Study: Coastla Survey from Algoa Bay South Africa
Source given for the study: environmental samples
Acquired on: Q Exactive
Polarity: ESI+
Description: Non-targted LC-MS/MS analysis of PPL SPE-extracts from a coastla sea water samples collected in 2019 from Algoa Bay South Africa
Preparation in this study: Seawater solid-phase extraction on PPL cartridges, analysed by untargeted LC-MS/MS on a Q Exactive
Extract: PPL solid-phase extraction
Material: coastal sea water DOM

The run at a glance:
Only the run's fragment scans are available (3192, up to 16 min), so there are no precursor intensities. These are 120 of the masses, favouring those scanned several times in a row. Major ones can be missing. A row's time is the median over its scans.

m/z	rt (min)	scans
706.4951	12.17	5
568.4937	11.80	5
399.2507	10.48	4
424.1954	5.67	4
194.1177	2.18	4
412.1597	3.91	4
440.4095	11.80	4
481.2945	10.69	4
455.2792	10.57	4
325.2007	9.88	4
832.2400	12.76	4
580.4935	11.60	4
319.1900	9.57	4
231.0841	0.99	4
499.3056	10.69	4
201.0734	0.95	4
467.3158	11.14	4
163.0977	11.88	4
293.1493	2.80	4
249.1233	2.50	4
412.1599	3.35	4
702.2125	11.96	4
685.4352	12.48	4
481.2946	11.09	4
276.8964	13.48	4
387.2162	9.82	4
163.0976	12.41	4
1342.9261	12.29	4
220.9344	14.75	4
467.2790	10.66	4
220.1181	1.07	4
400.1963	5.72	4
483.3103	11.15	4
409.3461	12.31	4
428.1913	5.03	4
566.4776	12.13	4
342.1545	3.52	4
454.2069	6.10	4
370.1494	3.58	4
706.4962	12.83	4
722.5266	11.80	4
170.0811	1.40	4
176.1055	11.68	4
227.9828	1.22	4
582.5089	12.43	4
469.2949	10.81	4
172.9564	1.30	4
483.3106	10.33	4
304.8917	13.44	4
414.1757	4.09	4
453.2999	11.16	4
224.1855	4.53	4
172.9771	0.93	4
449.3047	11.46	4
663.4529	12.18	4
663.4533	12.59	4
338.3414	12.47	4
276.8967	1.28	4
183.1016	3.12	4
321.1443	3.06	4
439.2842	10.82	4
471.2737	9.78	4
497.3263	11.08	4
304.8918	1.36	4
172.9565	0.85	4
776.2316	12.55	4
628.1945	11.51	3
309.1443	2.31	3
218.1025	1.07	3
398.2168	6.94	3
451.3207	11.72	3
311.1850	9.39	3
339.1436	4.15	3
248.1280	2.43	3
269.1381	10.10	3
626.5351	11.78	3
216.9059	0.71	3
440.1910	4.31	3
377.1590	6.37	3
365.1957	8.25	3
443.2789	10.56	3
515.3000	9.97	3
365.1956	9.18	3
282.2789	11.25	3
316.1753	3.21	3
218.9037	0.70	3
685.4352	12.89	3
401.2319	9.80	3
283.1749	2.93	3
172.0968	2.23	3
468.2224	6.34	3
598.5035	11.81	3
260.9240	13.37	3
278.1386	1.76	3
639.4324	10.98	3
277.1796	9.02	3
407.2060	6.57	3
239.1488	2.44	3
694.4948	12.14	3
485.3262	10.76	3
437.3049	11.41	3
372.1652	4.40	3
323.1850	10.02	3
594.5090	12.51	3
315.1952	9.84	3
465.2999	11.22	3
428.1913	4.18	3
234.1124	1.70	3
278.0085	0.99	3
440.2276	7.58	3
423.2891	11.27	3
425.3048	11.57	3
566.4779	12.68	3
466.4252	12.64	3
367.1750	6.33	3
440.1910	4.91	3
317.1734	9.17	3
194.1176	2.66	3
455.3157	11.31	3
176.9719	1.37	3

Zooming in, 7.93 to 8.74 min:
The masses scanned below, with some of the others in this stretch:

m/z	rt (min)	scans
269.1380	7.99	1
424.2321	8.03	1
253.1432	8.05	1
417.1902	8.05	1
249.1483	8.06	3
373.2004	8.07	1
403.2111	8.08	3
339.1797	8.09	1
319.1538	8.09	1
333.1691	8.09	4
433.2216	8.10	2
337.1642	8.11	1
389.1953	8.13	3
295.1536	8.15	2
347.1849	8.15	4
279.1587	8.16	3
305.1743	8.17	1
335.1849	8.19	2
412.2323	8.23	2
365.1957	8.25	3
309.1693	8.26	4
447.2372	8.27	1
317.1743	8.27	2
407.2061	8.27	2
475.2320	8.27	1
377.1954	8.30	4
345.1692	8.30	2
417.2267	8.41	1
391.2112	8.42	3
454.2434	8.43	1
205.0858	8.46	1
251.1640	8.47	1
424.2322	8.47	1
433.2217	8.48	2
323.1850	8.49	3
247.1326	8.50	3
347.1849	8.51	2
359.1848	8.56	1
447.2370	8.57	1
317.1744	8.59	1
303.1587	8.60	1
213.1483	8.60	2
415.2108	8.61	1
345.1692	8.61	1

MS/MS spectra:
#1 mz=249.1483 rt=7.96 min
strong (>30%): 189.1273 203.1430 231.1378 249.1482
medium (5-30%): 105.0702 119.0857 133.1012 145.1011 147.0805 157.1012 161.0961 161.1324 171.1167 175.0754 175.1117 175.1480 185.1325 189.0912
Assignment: Ion formula C15H21O3+; adduct and structure open. Class: Prenol lipids.
Assigned peaks: 249.1482: C15H21O3+ (precursor); 231.1378: C15H19O2+ (H2O lost); 203.1430: C14H19O+ (CH2O2 lost); 189.1273: C13H17O+ (C2H4O2 lost); 189.0912: C12H13O2+ (C3H8O lost); 185.1325: C14H17+ (CH2O2 + H2O lost); 175.1480: C13H19+ (C2H2O3 lost); 175.0754: C11H11O2+ (C4H10O lost); 171.1167: C13H15+ (C2H6O3 lost); 161.1324: C12H17+ (C3H4O3 lost); 147.0805: C10H11O+; 119.0857: C9H11+; 105.0702: C8H9+

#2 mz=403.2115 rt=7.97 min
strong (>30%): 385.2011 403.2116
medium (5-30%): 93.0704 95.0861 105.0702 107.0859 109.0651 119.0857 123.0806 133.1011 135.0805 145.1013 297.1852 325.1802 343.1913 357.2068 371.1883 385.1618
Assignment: Ion formula C23H31O6+; adduct and structure open.
Assigned peaks: 403.2116: C23H31O6+ (precursor); 385.2011: C23H29O5+ (H2O lost); 357.2068: C22H29O4+ (CH2O2 lost); 343.1913: C21H27O4+ (C2H4O2 lost); 325.1802: C21H25O3+ (C2H6O3 lost); 297.1852: C20H25O2+; 119.0857: C9H11+; 109.0651: C7H9O+; 107.0859: C8H11+; 105.0702: C8H9+; 95.0861: C7H11+; 93.0704: C7H9+

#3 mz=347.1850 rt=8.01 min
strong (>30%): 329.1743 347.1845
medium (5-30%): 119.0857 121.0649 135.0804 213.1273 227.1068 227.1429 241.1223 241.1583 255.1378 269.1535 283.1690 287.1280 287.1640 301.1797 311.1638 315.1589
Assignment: Ion formula C20H27O5+; adduct and structure open.
Assigned peaks: 347.1845: C20H27O5+ (precursor); 329.1743: C20H25O4+ (H2O lost); 315.1589: C19H23O4+ (CH4O lost); 311.1638: C20H23O3+ (2 H2O lost); 301.1797: C19H25O3+ (CH2O2 lost); 287.1640: C18H23O3+ (C2H4O2 lost); 287.1280: C17H19O4+ (C3H8O lost); 283.1690: C19H23O2+ (CH2O2 + H2O lost); 269.1535: C18H21O2+ (C2H6O3 lost); 255.1378: C17H19O2+ (C3H8O3 lost); 241.1583: C17H21O+; 241.1223: C16H17O2+; 227.1429: C16H19O+; 227.1068: C15H15O2+; 213.1273: C15H17O+; 121.0649: C8H9O+; 119.0857: C9H11+

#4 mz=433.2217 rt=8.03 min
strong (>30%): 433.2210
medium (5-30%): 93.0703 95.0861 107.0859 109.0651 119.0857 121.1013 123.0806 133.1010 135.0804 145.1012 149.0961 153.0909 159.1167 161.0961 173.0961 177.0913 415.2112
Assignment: C24H33O7+; most likely C24H32O7 as [M+H]+. No structure assigned.
Assigned peaks: 433.2210: C24H33O7+ (precursor); 415.2112: C24H31O6+ (H2O lost); 177.0913: C11H13O2+; 153.0909: C9H13O2+; 119.0857: C9H11+; 109.0651: C7H9O+; 107.0859: C8H11+; 95.0861: C7H11+; 93.0703: C7H9+
Chance of each structure for C24H32O7 [M+H]+: Atranone I, CC1=CCC2C(C(C)C)=C(O)C(=O)OC2(C)CCC(C)=C2OC(=O)C3C2C1OC3(C)O (0.15); Atranone F, CC(=O)OC1C(C)=CCC2C(C(C)C)=CC(=O)OC2(C)CCC(C)=C2OC(=O)CC21O (0.03); something else (0.82)

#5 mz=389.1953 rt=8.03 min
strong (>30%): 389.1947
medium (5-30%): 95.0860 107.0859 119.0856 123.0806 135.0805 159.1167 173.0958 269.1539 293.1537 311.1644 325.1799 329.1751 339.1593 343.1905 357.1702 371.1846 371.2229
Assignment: Ion formula C22H29O6+; adduct and structure open.
Assigned peaks: 389.1947: C22H29O6+ (precursor); 371.1846: C22H27O5+ (H2O lost); 357.1702: C21H25O5+ (CH4O lost); 343.1905: C21H27O4+ (CH2O2 lost); 339.1593: C21H23O4+; 329.1751: C20H25O4+ (C2H4O2 lost); 325.1799: C21H25O3+ (CH2O2 + H2O lost); 311.1644: C20H23O3+ (C2H6O3 lost); 293.1537: C20H21O2+; 269.1539: C18H21O2+; 119.0856: C9H11+; 107.0859: C8H11+; 95.0860: C7H11+

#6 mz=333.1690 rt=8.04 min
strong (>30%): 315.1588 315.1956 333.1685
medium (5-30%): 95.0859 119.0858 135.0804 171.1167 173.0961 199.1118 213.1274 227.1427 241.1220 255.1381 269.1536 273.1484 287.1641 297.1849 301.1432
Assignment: Ion formula C19H25O5+; adduct and structure open.
Assigned peaks: 333.1685: C19H25O5+ (precursor); 315.1588: C19H23O4+ (H2O lost); 301.1432: C18H21O4+ (CH4O lost); 287.1641: C18H23O3+ (CH2O2 lost); 273.1484: C17H21O3+ (C2H4O2 lost); 269.1536: C18H21O2+ (CH2O2 + H2O lost); 255.1381: C17H19O2+ (C2H6O3 lost); 241.1220: C16H17O2+ (C3H8O3 lost); 227.1427: C16H19O+; 213.1274: C15H17O+; 199.1118: C14H15O+; 171.1167: C13H15+; 119.0858: C9H11+; 95.0859: C7H11+

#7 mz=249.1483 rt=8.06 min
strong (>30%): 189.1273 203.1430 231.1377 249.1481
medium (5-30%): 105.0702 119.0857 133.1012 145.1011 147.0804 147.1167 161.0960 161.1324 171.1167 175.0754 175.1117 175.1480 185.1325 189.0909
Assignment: Ion formula C15H21O3+; adduct and structure open. Class: Prenol lipids.
Assigned peaks: 249.1481: C15H21O3+ (precursor); 231.1377: C15H19O2+ (H2O lost); 203.1430: C14H19O+ (CH2O2 lost); 189.1273: C13H17O+ (C2H4O2 lost); 189.0909: C12H13O2+ (C3H8O lost); 185.1325: C14H17+ (CH2O2 + H2O lost); 175.1480: C13H19+ (C2H2O3 lost); 175.0754: C11H11O2+ (C4H10O lost); 171.1167: C13H15+ (C2H6O3 lost); 161.1324: C12H17+ (C3H4O3 lost); 147.1167: C11H15+; 147.0804: C10H11O+; 119.0857: C9H11+; 105.0702: C8H9+

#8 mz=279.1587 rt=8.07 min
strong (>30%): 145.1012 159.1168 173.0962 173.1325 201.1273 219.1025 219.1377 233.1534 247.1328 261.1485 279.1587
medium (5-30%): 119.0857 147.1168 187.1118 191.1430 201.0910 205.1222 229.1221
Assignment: C16H23O4+; most likely C16H22O4 as [M+H]+. No structure assigned.
Assigned peaks: 279.1587: C16H23O4+ (precursor); 261.1485: C16H21O3+ (H2O lost); 247.1328: C15H19O3+ (CH4O lost); 233.1534: C15H21O2+ (CH2O2 lost); 229.1221: C15H17O2+; 219.1377: C14H19O2+ (C2H4O2 lost); 219.1025: C13H15O3+ (C3H8O lost); 205.1222: C13H17O2+ (C3H6O2 lost); 201.1273: C14H17O+ (C2H6O3 lost); 201.0910: C13H13O2+; 191.1430: C13H19O+ (C3H4O3 lost); 173.1325: C13H17+; 147.1168: C11H15+; 119.0857: C9H11+

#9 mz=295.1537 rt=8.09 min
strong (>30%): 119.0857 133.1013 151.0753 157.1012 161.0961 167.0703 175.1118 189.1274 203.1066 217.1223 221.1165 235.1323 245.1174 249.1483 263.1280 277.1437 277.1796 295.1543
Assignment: C16H23O5+; most likely C16H22O5 as [M+H]+. No structure assigned.
Assigned peaks: 295.1543: C16H23O5+ (precursor); 277.1437: C16H21O4+ (H2O lost); 263.1280: C15H19O4+ (CH4O lost); 249.1483: C15H21O3+ (CH2O2 lost); 245.1174: C15H17O3+; 235.1323: C14H19O3+ (C2H4O2 lost); 221.1165: C13H17O3+ (C3H6O2 lost); 217.1223: C14H17O2+ (C2H6O3 lost); 203.1066: C13H15O2+ (C3H8O3 lost); 189.1274: C13H17O+; 167.0703: C9H11O3+; 151.0753: C9H11O2+; 119.0857: C9H11+

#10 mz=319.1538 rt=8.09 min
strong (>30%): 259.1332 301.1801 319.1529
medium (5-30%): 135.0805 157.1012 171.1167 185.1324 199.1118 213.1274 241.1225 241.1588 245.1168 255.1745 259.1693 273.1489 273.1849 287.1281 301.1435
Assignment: Ion formula C18H23O5+; adduct and structure open.
Assigned peaks: 319.1529: C18H23O5+ (precursor); 301.1435: C18H21O4+ (H2O lost); 287.1281: C17H19O4+ (CH4O lost); 273.1489: C17H21O3+ (CH2O2 lost); 259.1332: C16H19O3+ (C2H4O2 lost); 245.1168: C15H17O3+ (C3H6O2 lost); 241.1588: C17H21O+ (CH2O4 lost); 241.1225: C16H17O2+ (C2H6O3 lost); 213.1274: C15H17O+; 199.1118: C14H15O+; 185.1324: C14H17+; 171.1167: C13H15+

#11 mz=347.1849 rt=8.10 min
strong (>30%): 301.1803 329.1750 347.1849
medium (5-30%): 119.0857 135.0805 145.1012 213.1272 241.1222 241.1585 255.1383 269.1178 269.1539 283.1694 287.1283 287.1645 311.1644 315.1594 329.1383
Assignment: Ion formula C20H27O5+; adduct and structure open.
Assigned peaks: 347.1849: C20H27O5+ (precursor); 329.1750: C20H25O4+ (H2O lost); 315.1594: C19H23O4+ (CH4O lost); 311.1644: C20H23O3+ (2 H2O lost); 301.1803: C19H25O3+ (CH2O2 lost); 287.1645: C18H23O3+ (C2H4O2 lost); 287.1283: C17H19O4+ (C3H8O lost); 283.1694: C19H23O2+ (CH2O2 + H2O lost); 269.1539: C18H21O2+ (C2H6O3 lost); 269.1178: C17H17O3+; 255.1383: C17H19O2+ (C3H8O3 lost); 241.1585: C17H21O+; 241.1222: C16H17O2+; 213.1272: C15H17O+; 119.0857: C9H11+

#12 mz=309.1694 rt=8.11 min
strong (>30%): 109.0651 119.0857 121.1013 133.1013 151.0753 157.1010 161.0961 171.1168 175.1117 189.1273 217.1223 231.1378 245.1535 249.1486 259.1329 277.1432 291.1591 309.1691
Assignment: Ion formula C17H25O5+; adduct and structure open.
Assigned peaks: 309.1691: C17H25O5+ (precursor); 291.1591: C17H23O4+ (H2O lost); 277.1432: C16H21O4+ (CH4O lost); 259.1329: C16H19O3+; 249.1486: C15H21O3+ (C2H4O2 lost); 245.1535: C16H21O2+ (CH2O2 + H2O lost); 231.1378: C15H19O2+ (C2H6O3 lost); 217.1223: C14H17O2+ (C3H8O3 lost); 189.1273: C13H17O+; 171.1168: C13H15+; 151.0753: C9H11O2+; 119.0857: C9H11+; 109.0651: C7H9O+

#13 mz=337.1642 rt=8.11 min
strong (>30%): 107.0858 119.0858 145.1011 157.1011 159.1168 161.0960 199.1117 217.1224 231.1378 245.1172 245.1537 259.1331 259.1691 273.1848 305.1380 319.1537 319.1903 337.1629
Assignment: Ion formula C18H25O6+; adduct and structure open.
Assigned peaks: 337.1629: C18H25O6+ (precursor); 319.1537: C18H23O5+ (H2O lost); 305.1380: C17H21O5+ (CH4O lost); 259.1691: C17H23O2+ (CH2O4 lost); 259.1331: C16H19O3+ (C2H6O3 lost); 245.1537: C16H21O2+ (C2H4O4 lost); 245.1172: C15H17O3+ (C3H8O3 lost); 231.1378: C15H19O2+; 217.1224: C14H17O2+; 199.1117: C14H15O+; 119.0858: C9H11+; 107.0858: C8H11+

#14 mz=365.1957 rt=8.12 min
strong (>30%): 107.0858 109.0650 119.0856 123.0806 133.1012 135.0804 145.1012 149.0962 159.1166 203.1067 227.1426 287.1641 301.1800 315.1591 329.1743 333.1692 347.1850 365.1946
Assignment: Ion formula C20H29O6+; adduct and structure open.
Assigned peaks: 365.1946: C20H29O6+ (precursor); 347.1850: C20H27O5+ (H2O lost); 333.1692: C19H25O5+ (CH4O lost); 329.1743: C20H25O4+ (2 H2O lost); 315.1591: C19H23O4+; 301.1800: C19H25O3+ (CH2O2 + H2O lost); 287.1641: C18H23O3+ (C2H6O3 lost); 227.1426: C16H19O+; 203.1067: C13H15O2+; 119.0856: C9H11+; 109.0650: C7H9O+; 107.0858: C8H11+

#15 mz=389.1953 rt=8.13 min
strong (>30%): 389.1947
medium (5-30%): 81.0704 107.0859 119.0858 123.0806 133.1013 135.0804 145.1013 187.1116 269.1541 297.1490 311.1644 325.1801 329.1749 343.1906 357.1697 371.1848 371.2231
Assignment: Ion formula C22H29O6+; adduct and structure open.
Assigned peaks: 389.1947: C22H29O6+ (precursor); 371.1848: C22H27O5+ (H2O lost); 357.1697: C21H25O5+ (CH4O lost); 343.1906: C21H27O4+ (CH2O2 lost); 329.1749: C20H25O4+ (C2H4O2 lost); 325.1801: C21H25O3+ (CH2O2 + H2O lost); 311.1644: C20H23O3+ (C2H6O3 lost); 297.1490: C19H21O3+ (C3H8O3 lost); 269.1541: C18H21O2+; 119.0858: C9H11+; 107.0859: C8H11+; 81.0704: C6H9+

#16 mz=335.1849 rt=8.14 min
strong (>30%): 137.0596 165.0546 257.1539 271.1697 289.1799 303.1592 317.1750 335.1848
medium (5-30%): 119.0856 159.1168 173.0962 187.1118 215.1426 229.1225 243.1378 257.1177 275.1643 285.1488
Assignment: Ion formula C19H27O5+; adduct and structure open.
Assigned peaks: 335.1848: C19H27O5+ (precursor); 317.1750: C19H25O4+ (H2O lost); 303.1592: C18H23O4+ (CH4O lost); 289.1799: C18H25O3+ (CH2O2 lost); 285.1488: C18H21O3+; 275.1643: C17H23O3+ (C2H4O2 lost); 271.1697: C18H23O2+ (CH2O2 + H2O lost); 257.1539: C17H21O2+ (C2H6O3 lost); 257.1177: C16H17O3+; 243.1378: C16H19O2+ (C3H8O3 lost); 229.1225: C15H17O2+; 215.1426: C15H19O+; 165.0546: C9H9O3+; 137.0596: C8H9O2+; 119.0856: C9H11+

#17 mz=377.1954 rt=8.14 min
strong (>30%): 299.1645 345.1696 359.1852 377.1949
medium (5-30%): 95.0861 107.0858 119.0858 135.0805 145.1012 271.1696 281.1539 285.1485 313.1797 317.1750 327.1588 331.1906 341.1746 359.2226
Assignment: Ion formula C21H29O6+; adduct and structure open. Class: Prenol lipids.
Assigned peaks: 377.1949: C21H29O6+ (precursor); 359.1852: C21H27O5+ (H2O lost); 345.1696: C20H25O5+ (CH4O lost); 341.1746: C21H25O4+ (2 H2O lost); 331.1906: C20H27O4+ (CH2O2 lost); 327.1588: C20H23O4+; 317.1750: C19H25O4+ (C2H4O2 lost); 313.1797: C20H25O3+ (CH2O2 + H2O lost); 299.1645: C19H23O3+ (C2H6O3 lost); 285.1485: C18H21O3+ (C3H8O3 lost); 281.1539: C19H21O2+; 271.1696: C18H23O2+; 119.0858: C9H11+; 107.0858: C8H11+; 95.0861: C7H11+

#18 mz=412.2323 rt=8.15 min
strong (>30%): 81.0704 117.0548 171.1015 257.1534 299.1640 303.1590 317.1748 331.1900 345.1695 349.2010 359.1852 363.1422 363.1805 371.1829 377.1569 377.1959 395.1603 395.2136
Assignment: C21H34NO7+; most likely C21H30O7 as [M+NH4]+. No structure assigned.
Assigned peaks: 377.1959: C21H29O6+ (H2O + NH3 lost); 363.1805: C20H27O6+; 359.1852: C21H27O5+ (2 H2O + NH3 lost); 349.2010: C20H29O5+ (CH5NO2 lost); 345.1695: C20H25O5+; 331.1900: C20H27O4+; 317.1748: C19H25O4+; 303.1590: C18H23O4+; 299.1640: C19H23O3+; 171.1015: C9H15O3+; 117.0548: C5H9O3+; 81.0704: C6H9+

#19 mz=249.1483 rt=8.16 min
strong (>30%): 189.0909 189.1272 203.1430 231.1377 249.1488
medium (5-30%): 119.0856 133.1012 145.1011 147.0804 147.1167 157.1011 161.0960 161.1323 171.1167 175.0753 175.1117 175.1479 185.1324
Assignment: Ion formula C15H21O3+; adduct and structure open. Class: Prenol lipids.
Assigned peaks: 249.1488: C15H21O3+ (precursor); 231.1377: C15H19O2+ (H2O lost); 203.1430: C14H19O+ (CH2O2 lost); 189.1272: C13H17O+ (C2H4O2 lost); 189.0909: C12H13O2+ (C3H8O lost); 185.1324: C14H17+ (CH2O2 + H2O lost); 175.1479: C13H19+ (C2H2O3 lost); 175.0753: C11H11O2+ (C4H10O lost); 171.1167: C13H15+ (C2H6O3 lost); 161.1323: C12H17+ (C3H4O3 lost); 147.1167: C11H15+; 147.0804: C10H11O+; 119.0856: C9H11+

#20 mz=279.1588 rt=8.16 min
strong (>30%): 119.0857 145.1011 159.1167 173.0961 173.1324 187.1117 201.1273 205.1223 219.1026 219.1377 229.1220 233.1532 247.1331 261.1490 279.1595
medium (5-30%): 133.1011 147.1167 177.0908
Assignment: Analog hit: Damsin | C=C1C(=O)OC2C1CCC(C)C1CCC(=O)C12C | [M+H]+ | delta +30.0106 | +CH2O. Formula C16H22O4, [M+H]+. The scaffold is a hypothesis.
Assigned peaks: 279.1595: C16H23O4+ (precursor); 261.1490: C16H21O3+ (H2O lost); 233.1532: C15H21O2+ (CH2O2 lost); 219.1377: C14H19O2+ (C2H4O2 lost); 219.1026: C13H15O3+ (C3H8O lost); 205.1223: C13H17O2+ (C3H6O2 lost); 201.1273: C14H17O+ (C2H6O3 lost); 177.0908: C11H13O2+; 147.1167: C11H15+; 119.0857: C9H11+

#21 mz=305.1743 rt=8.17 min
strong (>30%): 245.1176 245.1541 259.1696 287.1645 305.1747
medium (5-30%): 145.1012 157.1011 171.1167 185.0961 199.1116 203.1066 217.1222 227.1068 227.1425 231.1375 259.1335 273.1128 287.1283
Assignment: Ion formula C18H25O4+; adduct and structure open.
Assigned peaks: 305.1747: C18H25O4+ (precursor); 287.1645: C18H23O3+ (H2O lost); 259.1696: C17H23O2+ (CH2O2 lost); 259.1335: C16H19O3+ (C2H6O lost); 245.1541: C16H21O2+ (C2H4O2 lost); 245.1176: C15H17O3+ (C3H8O lost); 231.1375: C15H19O2+ (C3H6O2 lost); 227.1425: C16H19O+ (C2H6O3 lost); 227.1068: C15H15O2+; 217.1222: C14H17O2+ (C4H8O2 lost); 203.1066: C13H15O2+; 199.1116: C14H15O+; 185.0961: C13H13O+; 171.1167: C13H15+

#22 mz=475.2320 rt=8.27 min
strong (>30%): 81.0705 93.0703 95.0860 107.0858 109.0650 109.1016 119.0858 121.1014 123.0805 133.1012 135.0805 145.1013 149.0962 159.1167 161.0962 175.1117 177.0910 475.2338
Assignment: Ion formula C26H35O8+; adduct and structure open.
Assigned peaks: 475.2338: C26H35O8+ (precursor); 177.0910: C11H13O2+; 119.0858: C9H11+; 109.1016: C8H13+; 109.0650: C7H9O+; 107.0858: C8H11+; 95.0860: C7H11+; 93.0703: C7H9+; 81.0705: C6H9+

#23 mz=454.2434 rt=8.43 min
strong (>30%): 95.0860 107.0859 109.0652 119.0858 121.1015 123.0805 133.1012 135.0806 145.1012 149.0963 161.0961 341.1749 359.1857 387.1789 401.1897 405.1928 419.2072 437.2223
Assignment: Ion formula C23H36NO8+; adduct and structure open.
Assigned peaks: 419.2072: C23H31O7+ (H2O + NH3 lost); 359.1857: C21H27O5+; 341.1749: C21H25O4+; 119.0858: C9H11+; 109.0652: C7H9O+; 107.0859: C8H11+; 95.0860: C7H11+

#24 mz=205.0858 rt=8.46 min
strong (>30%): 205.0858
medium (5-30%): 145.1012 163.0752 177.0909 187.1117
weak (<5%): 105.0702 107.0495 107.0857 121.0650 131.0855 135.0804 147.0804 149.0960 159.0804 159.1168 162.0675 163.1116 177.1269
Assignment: Ion formula C12H13O3+; adduct and structure open.
Assigned peaks: 205.0858: C12H13O3+ (precursor); 177.0909: C11H13O2+ (CO lost); 163.0752: C10H11O2+ (C2H2O lost); 162.0675: C10H10O2+•; 159.0804: C11H11O+ (CH2O2 lost); 147.0804: C10H11O+ (C2H2O2 lost); 131.0855: C10H11+ (C2H2O3 lost); 121.0650: C8H9O+ (C4H4O2 lost); 107.0857: C8H11+ (C4H2O3 lost); 107.0495: C7H7O+ (C5H6O2 lost); 105.0702: C8H9+

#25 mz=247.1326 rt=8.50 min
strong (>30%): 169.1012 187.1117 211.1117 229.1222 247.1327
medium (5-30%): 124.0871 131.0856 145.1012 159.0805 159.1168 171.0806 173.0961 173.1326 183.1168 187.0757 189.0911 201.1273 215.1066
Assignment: Ion formula C15H19O3+; adduct and structure open.
Assigned peaks: 247.1327: C15H19O3+ (precursor); 229.1222: C15H17O2+ (H2O lost); 215.1066: C14H15O2+ (CH4O lost); 211.1117: C15H15O+ (2 H2O lost); 201.1273: C14H17O+ (CH2O2 lost); 189.0911: C12H13O2+ (C3H6O lost); 187.0757: C12H11O2+ (C3H8O lost); 183.1168: C14H15+ (CH2O2 + H2O lost); 173.1326: C13H17+ (C2H2O3 lost); 171.0806: C12H11O+ (C3H8O2 lost); 169.1012: C13H13+ (C2H6O3 lost); 159.0805: C11H11O+ (C4H8O2 lost); 131.0856: C10H11+

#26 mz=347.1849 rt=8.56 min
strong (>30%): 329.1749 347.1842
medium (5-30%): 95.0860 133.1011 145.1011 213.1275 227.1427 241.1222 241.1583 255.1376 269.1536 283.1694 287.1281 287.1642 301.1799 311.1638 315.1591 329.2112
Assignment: Ion formula C20H27O5+; adduct and structure open.
Assigned peaks: 347.1842: C20H27O5+ (precursor); 329.1749: C20H25O4+ (H2O lost); 315.1591: C19H23O4+ (CH4O lost); 311.1638: C20H23O3+ (2 H2O lost); 301.1799: C19H25O3+ (CH2O2 lost); 287.1642: C18H23O3+ (C2H4O2 lost); 287.1281: C17H19O4+ (C3H8O lost); 283.1694: C19H23O2+ (CH2O2 + H2O lost); 269.1536: C18H21O2+ (C2H6O3 lost); 255.1376: C17H19O2+ (C3H8O3 lost); 241.1583: C17H21O+; 241.1222: C16H17O2+; 227.1427: C16H19O+; 213.1275: C15H17O+; 95.0860: C7H11+

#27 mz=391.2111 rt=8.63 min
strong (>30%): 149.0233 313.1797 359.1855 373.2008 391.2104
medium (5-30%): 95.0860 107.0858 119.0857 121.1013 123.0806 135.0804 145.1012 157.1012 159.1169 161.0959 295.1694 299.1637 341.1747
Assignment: Ion formula C22H31O6+; adduct and structure open.
Assigned peaks: 391.2104: C22H31O6+ (precursor); 373.2008: C22H29O5+ (H2O lost); 359.1855: C21H27O5+ (CH4O lost); 341.1747: C21H25O4+; 313.1797: C20H25O3+ (C2H6O3 lost); 299.1637: C19H23O3+ (C3H8O3 lost); 295.1694: C20H23O2+; 149.0233: C8H5O3+; 119.0857: C9H11+; 107.0858: C8H11+; 95.0860: C7H11+

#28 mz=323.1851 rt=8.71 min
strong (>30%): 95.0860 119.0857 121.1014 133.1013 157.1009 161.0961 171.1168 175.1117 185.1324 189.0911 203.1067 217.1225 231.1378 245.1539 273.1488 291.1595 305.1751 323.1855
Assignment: C18H27O5+; most likely C18H26O5 as [M+H]+. No structure assigned.
Assigned peaks: 323.1855: C18H27O5+ (precursor); 305.1751: C18H25O4+ (H2O lost); 291.1595: C17H23O4+ (CH4O lost); 273.1488: C17H21O3+; 245.1539: C16H21O2+ (C2H6O3 lost); 231.1378: C15H19O2+ (C3H8O3 lost); 217.1225: C14H17O2+; 203.1067: C13H15O2+; 189.0911: C12H13O2+; 185.1324: C14H17+; 171.1168: C13H15+; 119.0857: C9H11+; 95.0860: C7H11+

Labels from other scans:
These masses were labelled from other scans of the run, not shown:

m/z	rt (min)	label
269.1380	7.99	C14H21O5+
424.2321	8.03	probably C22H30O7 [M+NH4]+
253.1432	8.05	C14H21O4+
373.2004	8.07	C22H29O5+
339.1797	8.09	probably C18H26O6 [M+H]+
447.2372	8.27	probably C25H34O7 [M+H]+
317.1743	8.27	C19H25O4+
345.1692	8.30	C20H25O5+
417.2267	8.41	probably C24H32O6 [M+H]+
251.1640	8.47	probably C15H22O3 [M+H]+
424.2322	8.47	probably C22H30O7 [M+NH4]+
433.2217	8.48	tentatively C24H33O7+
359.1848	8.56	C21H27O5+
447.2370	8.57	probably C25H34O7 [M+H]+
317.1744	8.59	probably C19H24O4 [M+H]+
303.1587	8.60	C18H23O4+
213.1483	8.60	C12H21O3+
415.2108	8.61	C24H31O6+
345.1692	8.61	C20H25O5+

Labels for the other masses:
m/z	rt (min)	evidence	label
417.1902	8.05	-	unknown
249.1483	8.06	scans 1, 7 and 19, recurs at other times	C15H21O3+ (perhaps background, or a peak's tail)
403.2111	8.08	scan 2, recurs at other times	C23H31O6+ (perhaps background, or a peak's tail)
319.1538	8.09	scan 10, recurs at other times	C18H23O5+ (perhaps background, or a peak's tail)
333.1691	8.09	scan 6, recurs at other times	C19H25O5+ (perhaps background, or a peak's tail)
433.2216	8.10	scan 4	probably C24H32O7 [M+H]+
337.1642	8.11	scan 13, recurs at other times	C18H25O6+ (perhaps background, or a peak's tail)
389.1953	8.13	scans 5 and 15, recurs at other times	C22H29O6+ (perhaps background, or a peak's tail)
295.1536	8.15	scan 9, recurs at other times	probably C16H22O5 [M+H]+ (perhaps background, or a peak's tail)
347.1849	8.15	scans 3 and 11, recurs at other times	C20H27O5+ (perhaps background, or a peak's tail)
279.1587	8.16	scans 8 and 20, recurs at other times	probably C16H22O4 [M+H]+ (perhaps background, or a peak's tail)
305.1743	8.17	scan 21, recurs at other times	C18H25O4+ (perhaps background, or a peak's tail)
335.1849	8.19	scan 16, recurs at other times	C19H27O5+ (perhaps background, or a peak's tail)
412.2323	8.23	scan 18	probably C21H30O7 [M+NH4]+
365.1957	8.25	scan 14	C20H29O6+
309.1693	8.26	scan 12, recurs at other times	C17H25O5+ (perhaps background, or a peak's tail)
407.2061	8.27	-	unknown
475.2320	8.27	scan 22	C26H35O8+
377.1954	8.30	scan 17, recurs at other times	C21H29O6+ (perhaps background, or a peak's tail)
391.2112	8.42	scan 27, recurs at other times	C22H31O6+ (perhaps background, or a peak's tail)
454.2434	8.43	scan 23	C23H36NO8+
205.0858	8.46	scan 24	C12H13O3+
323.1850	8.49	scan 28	probably C18H26O5 [M+H]+
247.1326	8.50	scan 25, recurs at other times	C15H19O3+ (perhaps background, or a peak's tail)
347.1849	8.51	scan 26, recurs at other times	C20H27O5+ (perhaps background, or a peak's tail)